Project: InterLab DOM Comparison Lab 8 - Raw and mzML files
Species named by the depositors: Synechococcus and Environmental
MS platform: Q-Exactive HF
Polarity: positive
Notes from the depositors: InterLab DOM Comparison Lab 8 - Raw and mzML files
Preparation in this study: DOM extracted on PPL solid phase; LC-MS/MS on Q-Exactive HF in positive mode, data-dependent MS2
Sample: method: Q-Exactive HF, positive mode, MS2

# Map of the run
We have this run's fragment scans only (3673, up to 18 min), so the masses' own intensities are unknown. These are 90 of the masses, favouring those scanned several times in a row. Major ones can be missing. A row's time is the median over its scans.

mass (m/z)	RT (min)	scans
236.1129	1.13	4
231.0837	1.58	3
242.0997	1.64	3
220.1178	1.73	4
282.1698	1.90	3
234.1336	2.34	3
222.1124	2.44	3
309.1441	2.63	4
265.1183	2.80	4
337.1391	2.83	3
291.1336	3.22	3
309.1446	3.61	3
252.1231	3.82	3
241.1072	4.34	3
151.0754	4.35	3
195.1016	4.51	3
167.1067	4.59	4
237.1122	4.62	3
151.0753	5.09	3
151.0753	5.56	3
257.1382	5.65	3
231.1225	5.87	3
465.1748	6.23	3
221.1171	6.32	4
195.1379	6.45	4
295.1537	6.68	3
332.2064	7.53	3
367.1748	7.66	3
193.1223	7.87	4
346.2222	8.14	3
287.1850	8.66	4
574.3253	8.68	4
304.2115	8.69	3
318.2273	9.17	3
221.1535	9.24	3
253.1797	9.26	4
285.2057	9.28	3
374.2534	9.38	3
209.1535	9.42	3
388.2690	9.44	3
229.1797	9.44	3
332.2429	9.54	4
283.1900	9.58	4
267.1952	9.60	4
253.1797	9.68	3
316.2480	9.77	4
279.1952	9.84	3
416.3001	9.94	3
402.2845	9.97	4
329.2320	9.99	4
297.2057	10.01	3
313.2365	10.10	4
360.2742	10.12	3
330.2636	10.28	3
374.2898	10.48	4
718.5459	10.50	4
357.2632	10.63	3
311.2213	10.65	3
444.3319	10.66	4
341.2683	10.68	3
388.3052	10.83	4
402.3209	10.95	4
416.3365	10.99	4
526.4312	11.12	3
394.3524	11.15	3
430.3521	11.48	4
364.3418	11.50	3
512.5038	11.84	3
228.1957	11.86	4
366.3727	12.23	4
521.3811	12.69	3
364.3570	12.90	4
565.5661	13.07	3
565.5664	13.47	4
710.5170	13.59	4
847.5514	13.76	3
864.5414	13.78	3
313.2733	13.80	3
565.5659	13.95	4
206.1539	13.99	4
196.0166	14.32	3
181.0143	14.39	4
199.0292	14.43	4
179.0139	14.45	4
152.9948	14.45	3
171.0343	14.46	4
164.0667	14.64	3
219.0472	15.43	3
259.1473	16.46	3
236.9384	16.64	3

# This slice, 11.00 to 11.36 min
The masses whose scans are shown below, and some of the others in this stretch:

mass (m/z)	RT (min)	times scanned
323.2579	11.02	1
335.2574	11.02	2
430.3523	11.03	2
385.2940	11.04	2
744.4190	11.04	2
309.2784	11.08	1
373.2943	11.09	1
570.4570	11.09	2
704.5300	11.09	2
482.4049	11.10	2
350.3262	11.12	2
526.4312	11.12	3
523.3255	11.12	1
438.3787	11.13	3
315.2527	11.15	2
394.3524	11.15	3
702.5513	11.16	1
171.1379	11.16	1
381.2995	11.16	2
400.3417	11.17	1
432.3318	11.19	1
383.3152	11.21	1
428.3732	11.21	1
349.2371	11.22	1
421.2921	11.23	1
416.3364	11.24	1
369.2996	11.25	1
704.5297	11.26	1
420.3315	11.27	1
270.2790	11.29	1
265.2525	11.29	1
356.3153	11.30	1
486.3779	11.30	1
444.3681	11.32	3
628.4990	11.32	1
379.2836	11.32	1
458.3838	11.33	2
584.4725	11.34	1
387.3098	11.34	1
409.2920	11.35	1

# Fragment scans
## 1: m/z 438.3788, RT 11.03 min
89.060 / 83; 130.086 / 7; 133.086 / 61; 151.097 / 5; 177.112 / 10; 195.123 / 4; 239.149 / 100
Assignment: C23H52NO6+; most likely C23H48O6 as [M+NH4]+. No structure assigned. (p = 0.89).
Fragment ions:
- m/z 151.097 C6H15O4+
- m/z 195.123 C8H19O5+
- m/z 239.149 C10H23O6+
Structure candidates for C23H48O6 [M+NH4]+, most likely first:
- 20% 2-[2-[2-[2-(2-tridecoxyethoxy)ethoxy]ethoxy]ethoxy]ethanol, CCCCCCCCCCCCCOCCOCCOCCOCCOCCO
- 11% CCCCCCCCCCCC(C)OCCOCCOCCOCCOCCO (in silico)
- 69% other

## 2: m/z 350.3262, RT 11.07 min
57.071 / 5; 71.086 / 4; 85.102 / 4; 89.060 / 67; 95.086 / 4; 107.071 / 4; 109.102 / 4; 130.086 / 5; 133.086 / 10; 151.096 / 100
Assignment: Tentatively 2-[2-(2-tridecoxyethoxy)ethoxy]ethanol, CCCCCCCCCCCCCOCCOCCOCCO or a related isomer (C19H40O4, [M+NH4]+). (p = 0.56).
Fragment ions:
- m/z 57.071 C4H9+
- m/z 71.086 C5H11+
- m/z 85.102 C6H13+
- m/z 95.086 C7H11+
- m/z 107.071 C4H11O3+
- m/z 109.102 C8H13+
- m/z 151.096 C6H15O4+

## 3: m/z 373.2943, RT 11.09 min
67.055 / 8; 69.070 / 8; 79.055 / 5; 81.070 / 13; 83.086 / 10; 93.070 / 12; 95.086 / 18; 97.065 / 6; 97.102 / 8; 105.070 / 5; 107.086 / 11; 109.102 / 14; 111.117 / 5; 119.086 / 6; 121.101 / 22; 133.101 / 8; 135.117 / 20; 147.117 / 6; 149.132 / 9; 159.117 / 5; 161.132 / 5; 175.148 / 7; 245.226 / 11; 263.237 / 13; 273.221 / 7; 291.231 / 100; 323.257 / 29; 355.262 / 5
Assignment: C21H41O5+; most likely C21H40O5 as [M+H]+. No structure assigned. (p = 0.99).
Fragment ions:
- m/z 67.055 C5H7+
- m/z 69.070 C5H9+
- m/z 79.055 C6H7+
- m/z 81.070 C6H9+
- m/z 83.086 C6H11+
- m/z 93.070 C7H9+
- m/z 95.086 C7H11+
- m/z 97.065 C6H9O+
- m/z 97.102 C7H13+
- m/z 105.070 C8H9+
- m/z 107.086 C8H11+
- m/z 109.102 C8H13+
- m/z 111.117 C8H15+
- m/z 119.086 C9H11+
- m/z 121.101 C9H13+
- m/z 133.101 C10H13+
- m/z 135.117 C10H15+
- m/z 147.117 C11H15+
- m/z 149.132 C11H17+
- m/z 159.117 C12H15+
- m/z 161.132 C12H17+
- m/z 175.148 C13H19+
- m/z 245.226 C18H29+
- m/z 263.237 C18H31O+
- m/z 273.221 C19H29O+

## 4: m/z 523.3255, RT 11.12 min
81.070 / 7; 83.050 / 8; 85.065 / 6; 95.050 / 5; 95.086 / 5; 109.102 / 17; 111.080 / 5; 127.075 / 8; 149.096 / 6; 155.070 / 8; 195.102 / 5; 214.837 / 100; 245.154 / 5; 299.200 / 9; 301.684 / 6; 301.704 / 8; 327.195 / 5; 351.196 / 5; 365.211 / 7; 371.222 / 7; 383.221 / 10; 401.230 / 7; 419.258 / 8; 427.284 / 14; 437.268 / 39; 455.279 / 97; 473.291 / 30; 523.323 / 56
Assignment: Low-mass fragments fit 155.070 C8H11O3+, 127.075 C7H11O2+, 109.102 C8H13+, 85.065 C5H9O+, 83.050 C5H7O+, 81.070 C6H9+.

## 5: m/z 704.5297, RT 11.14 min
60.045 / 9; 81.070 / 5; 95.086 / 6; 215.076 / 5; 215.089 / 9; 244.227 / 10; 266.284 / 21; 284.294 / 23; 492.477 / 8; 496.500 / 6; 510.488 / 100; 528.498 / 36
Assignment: Tentatively Alpha-Galactouronosylceramide II, CCCCCCCCCCCCCCCC(O)C(COC1OC(C(=O)O)C(O)C(O)C1O)NC(=O)C(O)CCCCCCCCCCCC or a related isomer (C38H73NO10, [M+H]+). (p = 0.69). Class: Sphingolipids.
Fragment ions:
- m/z 60.045 C2H6NO+
- m/z 81.070 C6H9+
- m/z 95.086 C7H11+
- m/z 215.076 C6H15O8+
- m/z 244.227 C14H30NO2+
- m/z 266.284 C18H36N+
- m/z 284.294 C18H38NO+
- m/z 492.477 C32H62NO2+
- m/z 510.488 C32H64NO3+
- m/z 528.498 C32H66NO4+

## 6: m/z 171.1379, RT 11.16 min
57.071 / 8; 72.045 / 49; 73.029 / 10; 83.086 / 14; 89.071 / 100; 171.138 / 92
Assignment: C10H19O2+; most likely C10H18O2 as [M+H]+. No structure assigned.

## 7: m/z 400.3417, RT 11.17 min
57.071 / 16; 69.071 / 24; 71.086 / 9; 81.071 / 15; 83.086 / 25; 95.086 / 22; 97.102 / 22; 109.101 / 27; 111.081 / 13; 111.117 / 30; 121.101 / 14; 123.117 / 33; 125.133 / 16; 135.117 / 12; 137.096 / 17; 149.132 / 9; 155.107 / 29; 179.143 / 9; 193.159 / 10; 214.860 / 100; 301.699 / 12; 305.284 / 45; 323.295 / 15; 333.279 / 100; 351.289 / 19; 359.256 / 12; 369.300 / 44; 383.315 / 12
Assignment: C23H46NO4+; most likely C23H42O4 as [M+NH4]+. No structure assigned. (p = 0.99).
Fragment ions:
- m/z 57.071 C4H9+
- m/z 69.071 C5H9+
- m/z 71.086 C5H11+
- m/z 81.071 C6H9+
- m/z 83.086 C6H11+
- m/z 95.086 C7H11+
- m/z 97.102 C7H13+
- m/z 109.101 C8H13+
- m/z 111.081 C7H11O+
- m/z 111.117 C8H15+
- m/z 121.101 C9H13+
- m/z 123.117 C9H15+
- m/z 125.133 C9H17+
- m/z 135.117 C10H15+
- m/z 137.096 C9H13O+
- m/z 149.132 C11H17+
- m/z 155.107 C9H15O2+
- m/z 179.143 C12H19O+
- m/z 193.159 C13H21O+
- m/z 305.284 C21H37O+
- m/z 323.295 C21H39O2+ (C2H7NO2 lost)
- m/z 333.279 C22H37O2+
- m/z 351.289 C22H39O3+
- m/z 369.300 C22H41O4+ (CH5N lost)

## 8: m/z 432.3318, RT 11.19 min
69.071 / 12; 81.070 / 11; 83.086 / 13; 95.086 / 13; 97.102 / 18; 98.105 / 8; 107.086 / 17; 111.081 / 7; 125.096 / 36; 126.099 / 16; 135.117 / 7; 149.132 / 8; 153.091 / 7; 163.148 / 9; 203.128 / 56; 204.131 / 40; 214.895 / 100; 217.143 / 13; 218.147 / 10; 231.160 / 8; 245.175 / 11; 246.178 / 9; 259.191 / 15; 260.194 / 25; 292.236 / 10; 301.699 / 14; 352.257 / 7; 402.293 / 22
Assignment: Composition C23H46NO6+; not identified further. This scan alone may not settle the call. Much of the strong signal is not assigned to this ion.

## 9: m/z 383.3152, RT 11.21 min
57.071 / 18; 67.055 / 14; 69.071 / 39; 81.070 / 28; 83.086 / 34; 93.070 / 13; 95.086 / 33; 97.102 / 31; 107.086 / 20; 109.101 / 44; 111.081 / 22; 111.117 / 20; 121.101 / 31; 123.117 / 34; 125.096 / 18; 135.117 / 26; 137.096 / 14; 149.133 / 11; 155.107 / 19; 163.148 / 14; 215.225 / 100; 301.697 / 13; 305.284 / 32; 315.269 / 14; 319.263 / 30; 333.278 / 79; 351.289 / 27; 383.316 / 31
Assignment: Elutes with scan 7, and together they fit one molecule, C23H42O4, as [M+NH4]+ there and [M+H]+ here. That would make the ion C23H43O4+.
Fragment ions:
- m/z 57.071 C4H9+
- m/z 67.055 C5H7+
- m/z 69.071 C5H9+
- m/z 81.070 C6H9+
- m/z 83.086 C6H11+
- m/z 93.070 C7H9+
- m/z 95.086 C7H11+
- m/z 97.102 C7H13+
- m/z 107.086 C8H11+
- m/z 109.101 C8H13+
- m/z 111.081 C7H11O+
- m/z 111.117 C8H15+
- m/z 121.101 C9H13+
- m/z 123.117 C9H15+
- m/z 125.096 C8H13O+
- m/z 135.117 C10H15+
- m/z 137.096 C9H13O+
- m/z 149.133 C11H17+
- m/z 155.107 C9H15O2+
- m/z 163.148 C12H19+
- m/z 305.284 C21H37O+ (C2H6O3 lost)
- m/z 315.269 C22H35O+
- m/z 319.263 C21H35O2+
- m/z 333.278 C22H37O2+
- m/z 351.289 C22H39O3+ (CH4O lost)
- m/z 383.316 precursor

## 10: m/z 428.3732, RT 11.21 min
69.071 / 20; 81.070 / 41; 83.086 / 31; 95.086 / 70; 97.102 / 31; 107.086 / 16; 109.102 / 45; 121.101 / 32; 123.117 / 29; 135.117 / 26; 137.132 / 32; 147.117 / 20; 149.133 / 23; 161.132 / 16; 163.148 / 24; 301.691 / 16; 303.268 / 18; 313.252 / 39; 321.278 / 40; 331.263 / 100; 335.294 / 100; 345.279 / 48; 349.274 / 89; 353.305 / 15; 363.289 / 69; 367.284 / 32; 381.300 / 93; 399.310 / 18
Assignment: Tentative composition C25H50NO4+. The call may need more than this one scan. (p = 0.76).
Fragment ions:
- m/z 69.071 C5H9+
- m/z 81.070 C6H9+
- m/z 83.086 C6H11+
- m/z 95.086 C7H11+
- m/z 97.102 C7H13+
- m/z 107.086 C8H11+
- m/z 109.102 C8H13+
- m/z 121.101 C9H13+
- m/z 123.117 C9H15+
- m/z 135.117 C10H15+
- m/z 137.132 C10H17+
- m/z 147.117 C11H15+
- m/z 149.133 C11H17+
- m/z 161.132 C12H17+
- m/z 163.148 C12H19+
- m/z 335.294 C22H39O2+
- m/z 353.305 C22H41O3+ (C3H9NO lost)
Structure candidates for C25H50NO4 [M]+, most likely first:
- 21% CCCCCCCCC=CCCCCCCCC(=O)OCC[N+](C)(CCO)CCO
- 79% other

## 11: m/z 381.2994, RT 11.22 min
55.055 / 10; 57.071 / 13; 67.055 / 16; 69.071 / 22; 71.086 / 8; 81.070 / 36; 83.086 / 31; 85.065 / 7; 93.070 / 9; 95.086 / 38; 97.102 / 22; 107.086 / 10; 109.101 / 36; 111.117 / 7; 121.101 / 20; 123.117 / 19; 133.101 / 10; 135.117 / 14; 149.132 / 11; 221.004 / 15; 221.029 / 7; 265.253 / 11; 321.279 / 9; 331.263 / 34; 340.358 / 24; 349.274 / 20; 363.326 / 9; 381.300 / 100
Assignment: Composition C23H41O4+; not identified further. This scan alone may not settle the call. (p = 0.93).
Fragment ions:
- m/z 55.055 C4H7+
- m/z 57.071 C4H9+
- m/z 67.055 C5H7+
- m/z 69.071 C5H9+
- m/z 71.086 C5H11+
- m/z 81.070 C6H9+
- m/z 83.086 C6H11+
- m/z 85.065 C5H9O+
- m/z 93.070 C7H9+
- m/z 95.086 C7H11+
- m/z 97.102 C7H13+
- m/z 107.086 C8H11+
- m/z 109.101 C8H13+
- m/z 111.117 C8H15+
- m/z 121.101 C9H13+
- m/z 123.117 C9H15+
- m/z 133.101 C10H13+
- m/z 135.117 C10H15+
- m/z 149.132 C11H17+
- m/z 265.253 C18H33O+
- m/z 321.279 C21H37O2+ (C2H4O2 lost)
- m/z 349.274 C22H37O3+ (CH4O lost)
- m/z 381.300 precursor

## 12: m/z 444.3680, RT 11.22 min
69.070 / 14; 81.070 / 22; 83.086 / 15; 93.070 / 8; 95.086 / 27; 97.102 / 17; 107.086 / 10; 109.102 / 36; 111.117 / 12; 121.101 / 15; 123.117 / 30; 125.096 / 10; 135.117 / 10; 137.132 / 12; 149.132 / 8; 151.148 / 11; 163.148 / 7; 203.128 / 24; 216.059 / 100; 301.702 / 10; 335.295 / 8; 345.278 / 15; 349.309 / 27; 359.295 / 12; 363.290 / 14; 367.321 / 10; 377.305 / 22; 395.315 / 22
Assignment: C25H50NO5+; most likely C25H46O5 as [M+NH4]+. No structure assigned. (p = 0.79).
Fragment ions:
- m/z 69.070 C5H9+
- m/z 81.070 C6H9+
- m/z 83.086 C6H11+
- m/z 93.070 C7H9+
- m/z 95.086 C7H11+
- m/z 97.102 C7H13+
- m/z 107.086 C8H11+
- m/z 109.102 C8H13+
- m/z 111.117 C8H15+
- m/z 121.101 C9H13+
- m/z 123.117 C9H15+
- m/z 125.096 C8H13O+
- m/z 135.117 C10H15+
- m/z 137.132 C10H17+
- m/z 149.132 C11H17+
- m/z 151.148 C11H19+
- m/z 163.148 C12H19+
- m/z 203.128 C10H19O4+
- m/z 335.295 C22H39O2+
- m/z 359.295 C24H39O2+
- m/z 363.290 C23H39O3+
- m/z 367.321 C23H43O3+ (C2H7NO2 lost)
- m/z 377.305 C24H41O3+
- m/z 395.315 C24H43O4+

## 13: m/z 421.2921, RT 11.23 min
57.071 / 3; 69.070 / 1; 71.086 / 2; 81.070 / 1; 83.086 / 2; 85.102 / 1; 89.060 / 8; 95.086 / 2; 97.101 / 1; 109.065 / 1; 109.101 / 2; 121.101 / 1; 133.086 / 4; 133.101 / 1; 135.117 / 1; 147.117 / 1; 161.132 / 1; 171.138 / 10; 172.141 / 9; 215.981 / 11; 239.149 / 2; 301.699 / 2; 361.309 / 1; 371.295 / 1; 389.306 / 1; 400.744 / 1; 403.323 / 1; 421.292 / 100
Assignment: C23H42NaO5+; most likely C23H42O5 as [M+Na]+. No structure assigned. This ion alone may not settle the call. (p = 0.77).
Fragment ions:
- m/z 57.071 C4H9+
- m/z 69.070 C5H9+
- m/z 71.086 C5H11+
- m/z 81.070 C6H9+
- m/z 83.086 C6H11+
- m/z 85.102 C6H13+
- m/z 95.086 C7H11+
- m/z 97.101 C7H13+
- m/z 109.065 C7H9O+
- m/z 109.101 C8H13+
- m/z 121.101 C9H13+
- m/z 133.101 C10H13+
- m/z 135.117 C10H15+
- m/z 147.117 C11H15+
- m/z 161.132 C12H17+
- m/z 171.138 C10H19O2+
- m/z 421.292 precursor

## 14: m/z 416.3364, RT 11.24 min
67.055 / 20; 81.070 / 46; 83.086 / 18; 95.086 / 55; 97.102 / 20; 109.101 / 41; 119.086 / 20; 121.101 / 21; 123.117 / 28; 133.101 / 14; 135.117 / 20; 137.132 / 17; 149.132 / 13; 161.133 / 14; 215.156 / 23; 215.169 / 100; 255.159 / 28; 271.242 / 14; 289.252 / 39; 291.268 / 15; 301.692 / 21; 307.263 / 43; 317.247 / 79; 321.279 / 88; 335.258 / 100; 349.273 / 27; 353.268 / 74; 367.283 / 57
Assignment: Elutes with scan 13, and together they fit one molecule, C23H42O5, as [M+Na]+ there and [M+NH4]+ here. So this ion is probably C23H46NO5+.
Fragment ions:
- m/z 67.055 C5H7+
- m/z 81.070 C6H9+
- m/z 83.086 C6H11+
- m/z 95.086 C7H11+
- m/z 97.102 C7H13+
- m/z 109.101 C8H13+
- m/z 119.086 C9H11+
- m/z 121.101 C9H13+
- m/z 123.117 C9H15+
- m/z 133.101 C10H13+
- m/z 135.117 C10H15+
- m/z 137.132 C10H17+
- m/z 149.132 C11H17+
- m/z 161.133 C12H17+
- m/z 271.242 C20H31+
- m/z 317.247 C21H33O2+
- m/z 321.279 C21H37O2+
- m/z 335.258 C21H35O3+
- m/z 353.268 C21H37O4+

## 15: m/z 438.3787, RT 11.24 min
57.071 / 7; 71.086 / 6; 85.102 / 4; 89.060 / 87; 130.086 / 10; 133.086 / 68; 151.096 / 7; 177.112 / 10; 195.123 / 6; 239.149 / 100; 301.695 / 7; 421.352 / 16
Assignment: C23H52NO6+; most likely C23H48O6 as [M+NH4]+. No structure assigned. (p = 0.87).
Fragment ions:
- m/z 57.071 C4H9+
- m/z 71.086 C5H11+
- m/z 85.102 C6H13+
- m/z 151.096 C6H15O4+
- m/z 195.123 C8H19O5+
- m/z 239.149 C10H23O6+
Structure candidates for C23H48O6 [M+NH4]+, most likely first:
- 20% 2-[2-[2-[2-(2-tridecoxyethoxy)ethoxy]ethoxy]ethoxy]ethanol, CCCCCCCCCCCCCOCCOCCOCCOCCOCCO
- 11% CCCCCCCCCCCC(C)OCCOCCOCCOCCOCCO (in silico)
- 69% other

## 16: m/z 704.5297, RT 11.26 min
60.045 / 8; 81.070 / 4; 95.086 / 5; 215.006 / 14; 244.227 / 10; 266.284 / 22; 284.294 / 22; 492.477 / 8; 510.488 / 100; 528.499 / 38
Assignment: Tentatively Alpha-Galactouronosylceramide II, CCCCCCCCCCCCCCCC(O)C(COC1OC(C(=O)O)C(O)C(O)C1O)NC(=O)C(O)CCCCCCCCCCCC or a related isomer (C38H73NO10, [M+H]+). (p = 0.70). Class: Sphingolipids.
Fragment ions:
- m/z 60.045 C2H6NO+
- m/z 81.070 C6H9+
- m/z 95.086 C7H11+
- m/z 215.006 C7H5NO7+•
- m/z 244.227 C14H30NO2+
- m/z 266.284 C18H36N+
- m/z 284.294 C18H38NO+
- m/z 492.477 C32H62NO2+
- m/z 510.488 C32H64NO3+
- m/z 528.499 C32H66NO4+

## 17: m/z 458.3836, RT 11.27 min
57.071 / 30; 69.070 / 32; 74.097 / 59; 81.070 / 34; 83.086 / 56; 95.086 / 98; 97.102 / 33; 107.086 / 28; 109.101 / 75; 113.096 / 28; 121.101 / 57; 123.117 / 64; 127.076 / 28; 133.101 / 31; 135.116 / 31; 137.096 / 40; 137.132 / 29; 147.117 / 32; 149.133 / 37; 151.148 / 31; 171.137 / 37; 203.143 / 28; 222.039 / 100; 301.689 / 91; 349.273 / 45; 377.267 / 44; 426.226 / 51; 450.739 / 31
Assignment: Tentative composition C26H52NO5+. This scan alone may not settle the call. (p = 0.73).
Fragment ions:
- m/z 57.071 C4H9+
- m/z 69.070 C5H9+
- m/z 81.070 C6H9+
- m/z 83.086 C6H11+
- m/z 95.086 C7H11+
- m/z 97.102 C7H13+
- m/z 107.086 C8H11+
- m/z 109.101 C8H13+
- m/z 113.096 C7H13O+
- m/z 121.101 C9H13+
- m/z 123.117 C9H15+
- m/z 127.076 C7H11O2+
- m/z 133.101 C10H13+
- m/z 135.116 C10H15+
- m/z 137.096 C9H13O+
- m/z 137.132 C10H17+
- m/z 147.117 C11H15+
- m/z 149.133 C11H17+
- m/z 151.148 C11H19+
- m/z 203.143 C14H19O+

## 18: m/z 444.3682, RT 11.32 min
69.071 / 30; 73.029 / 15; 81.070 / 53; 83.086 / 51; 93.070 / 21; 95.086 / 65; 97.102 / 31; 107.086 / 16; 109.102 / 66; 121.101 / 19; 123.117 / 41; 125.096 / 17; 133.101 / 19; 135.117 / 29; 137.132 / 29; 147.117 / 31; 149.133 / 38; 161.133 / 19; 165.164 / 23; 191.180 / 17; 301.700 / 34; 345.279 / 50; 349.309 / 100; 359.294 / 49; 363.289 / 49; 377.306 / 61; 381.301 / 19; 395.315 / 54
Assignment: C25H50NO5+; most likely C25H46O5 as [M+NH4]+. No structure assigned. (p = 0.94).
Fragment ions:
- m/z 69.071 C5H9+
- m/z 73.029 C3H5O2+
- m/z 81.070 C6H9+
- m/z 83.086 C6H11+
- m/z 93.070 C7H9+
- m/z 95.086 C7H11+
- m/z 97.102 C7H13+
- m/z 107.086 C8H11+
- m/z 109.102 C8H13+
- m/z 121.101 C9H13+
- m/z 123.117 C9H15+
- m/z 125.096 C8H13O+
- m/z 133.101 C10H13+
- m/z 135.117 C10H15+
- m/z 137.132 C10H17+
- m/z 147.117 C11H15+
- m/z 149.133 C11H17+
- m/z 161.133 C12H17+
- m/z 165.164 C12H21+
- m/z 191.180 C14H23+
- m/z 345.279 C23H37O2+
- m/z 359.294 C24H39O2+
- m/z 377.306 C24H41O3+
- m/z 381.301 C23H41O4+
- m/z 395.315 C24H43O4+

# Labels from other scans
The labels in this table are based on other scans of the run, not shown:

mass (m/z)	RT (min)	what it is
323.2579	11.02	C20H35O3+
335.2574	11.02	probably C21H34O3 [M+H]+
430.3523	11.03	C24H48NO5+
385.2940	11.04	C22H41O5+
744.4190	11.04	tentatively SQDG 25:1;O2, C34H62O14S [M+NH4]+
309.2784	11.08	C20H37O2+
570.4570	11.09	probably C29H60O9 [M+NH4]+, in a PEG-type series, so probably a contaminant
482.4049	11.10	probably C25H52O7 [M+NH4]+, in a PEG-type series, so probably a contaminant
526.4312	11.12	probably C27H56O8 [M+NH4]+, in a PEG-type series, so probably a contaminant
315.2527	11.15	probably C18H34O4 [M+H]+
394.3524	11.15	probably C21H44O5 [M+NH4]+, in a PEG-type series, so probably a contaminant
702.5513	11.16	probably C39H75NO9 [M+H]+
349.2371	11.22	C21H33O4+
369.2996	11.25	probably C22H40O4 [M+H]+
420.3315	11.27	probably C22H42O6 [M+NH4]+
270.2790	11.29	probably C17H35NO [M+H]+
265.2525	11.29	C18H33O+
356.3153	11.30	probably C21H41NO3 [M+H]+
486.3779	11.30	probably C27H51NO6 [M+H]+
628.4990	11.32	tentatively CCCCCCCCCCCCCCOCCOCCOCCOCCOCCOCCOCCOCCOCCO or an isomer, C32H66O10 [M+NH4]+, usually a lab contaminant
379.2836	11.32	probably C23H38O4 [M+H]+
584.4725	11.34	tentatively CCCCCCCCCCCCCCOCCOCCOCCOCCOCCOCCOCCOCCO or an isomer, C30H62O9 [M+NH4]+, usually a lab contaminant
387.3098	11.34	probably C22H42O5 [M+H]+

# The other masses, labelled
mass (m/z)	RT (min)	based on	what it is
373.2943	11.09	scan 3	probably C21H40O5 [M+H]+
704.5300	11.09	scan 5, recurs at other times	tentatively Alpha-Galactouronosylceramide II or an isomer, C38H73NO10 [M+H]+ (perhaps background, or a peak's tail)
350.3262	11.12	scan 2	tentatively 2-[2-(2-tridecoxyethoxy)ethoxy]ethanol or an isomer, C19H40O4 [M+NH4]+, usually a lab contaminant
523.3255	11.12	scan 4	unassigned
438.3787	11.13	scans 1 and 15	probably C23H48O6 [M+NH4]+, in a PEG-type series, so probably a contaminant
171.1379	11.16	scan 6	probably C10H18O2 [M+H]+
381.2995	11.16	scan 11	probably C23H41O4+
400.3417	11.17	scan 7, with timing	probably [M+NH4]+ of the molecule that gives 383.3152 (C23H42O4)
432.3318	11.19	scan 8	probably C23H46NO6+ (the spectrum may be mixed)
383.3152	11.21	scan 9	probably C23H42O4 [M+H]+
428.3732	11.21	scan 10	tentatively C25H50NO4+
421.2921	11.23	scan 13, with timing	probably [M+Na]+ of the molecule that gives 416.3364 (C23H42O5)
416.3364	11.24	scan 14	probably C23H42O5 [M+NH4]+
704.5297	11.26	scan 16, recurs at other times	tentatively Alpha-Galactouronosylceramide II or an isomer, C38H73NO10 [M+H]+ (perhaps background, or a peak's tail)
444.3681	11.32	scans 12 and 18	probably C25H46O5 [M+NH4]+
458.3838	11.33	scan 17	tentatively C26H52NO5+
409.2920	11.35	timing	probably [M+Na]+ of the molecule that gives 387.3098 (C22H42O5)

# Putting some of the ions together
- At 11.21 min, 2 masses probably come from one molecule, C23H42O4: 383.3152 [M+H]+ and 400.3417 [M+NH4]+.
- At 11.24 min, 2 masses probably come from one molecule, C23H42O5: 416.3364 [M+NH4]+ and 421.2921 [M+Na]+.
- At 11.34 min, 2 masses probably come from one molecule, C22H42O5: 387.3098 [M+H]+ and 409.2920 [M+Na]+.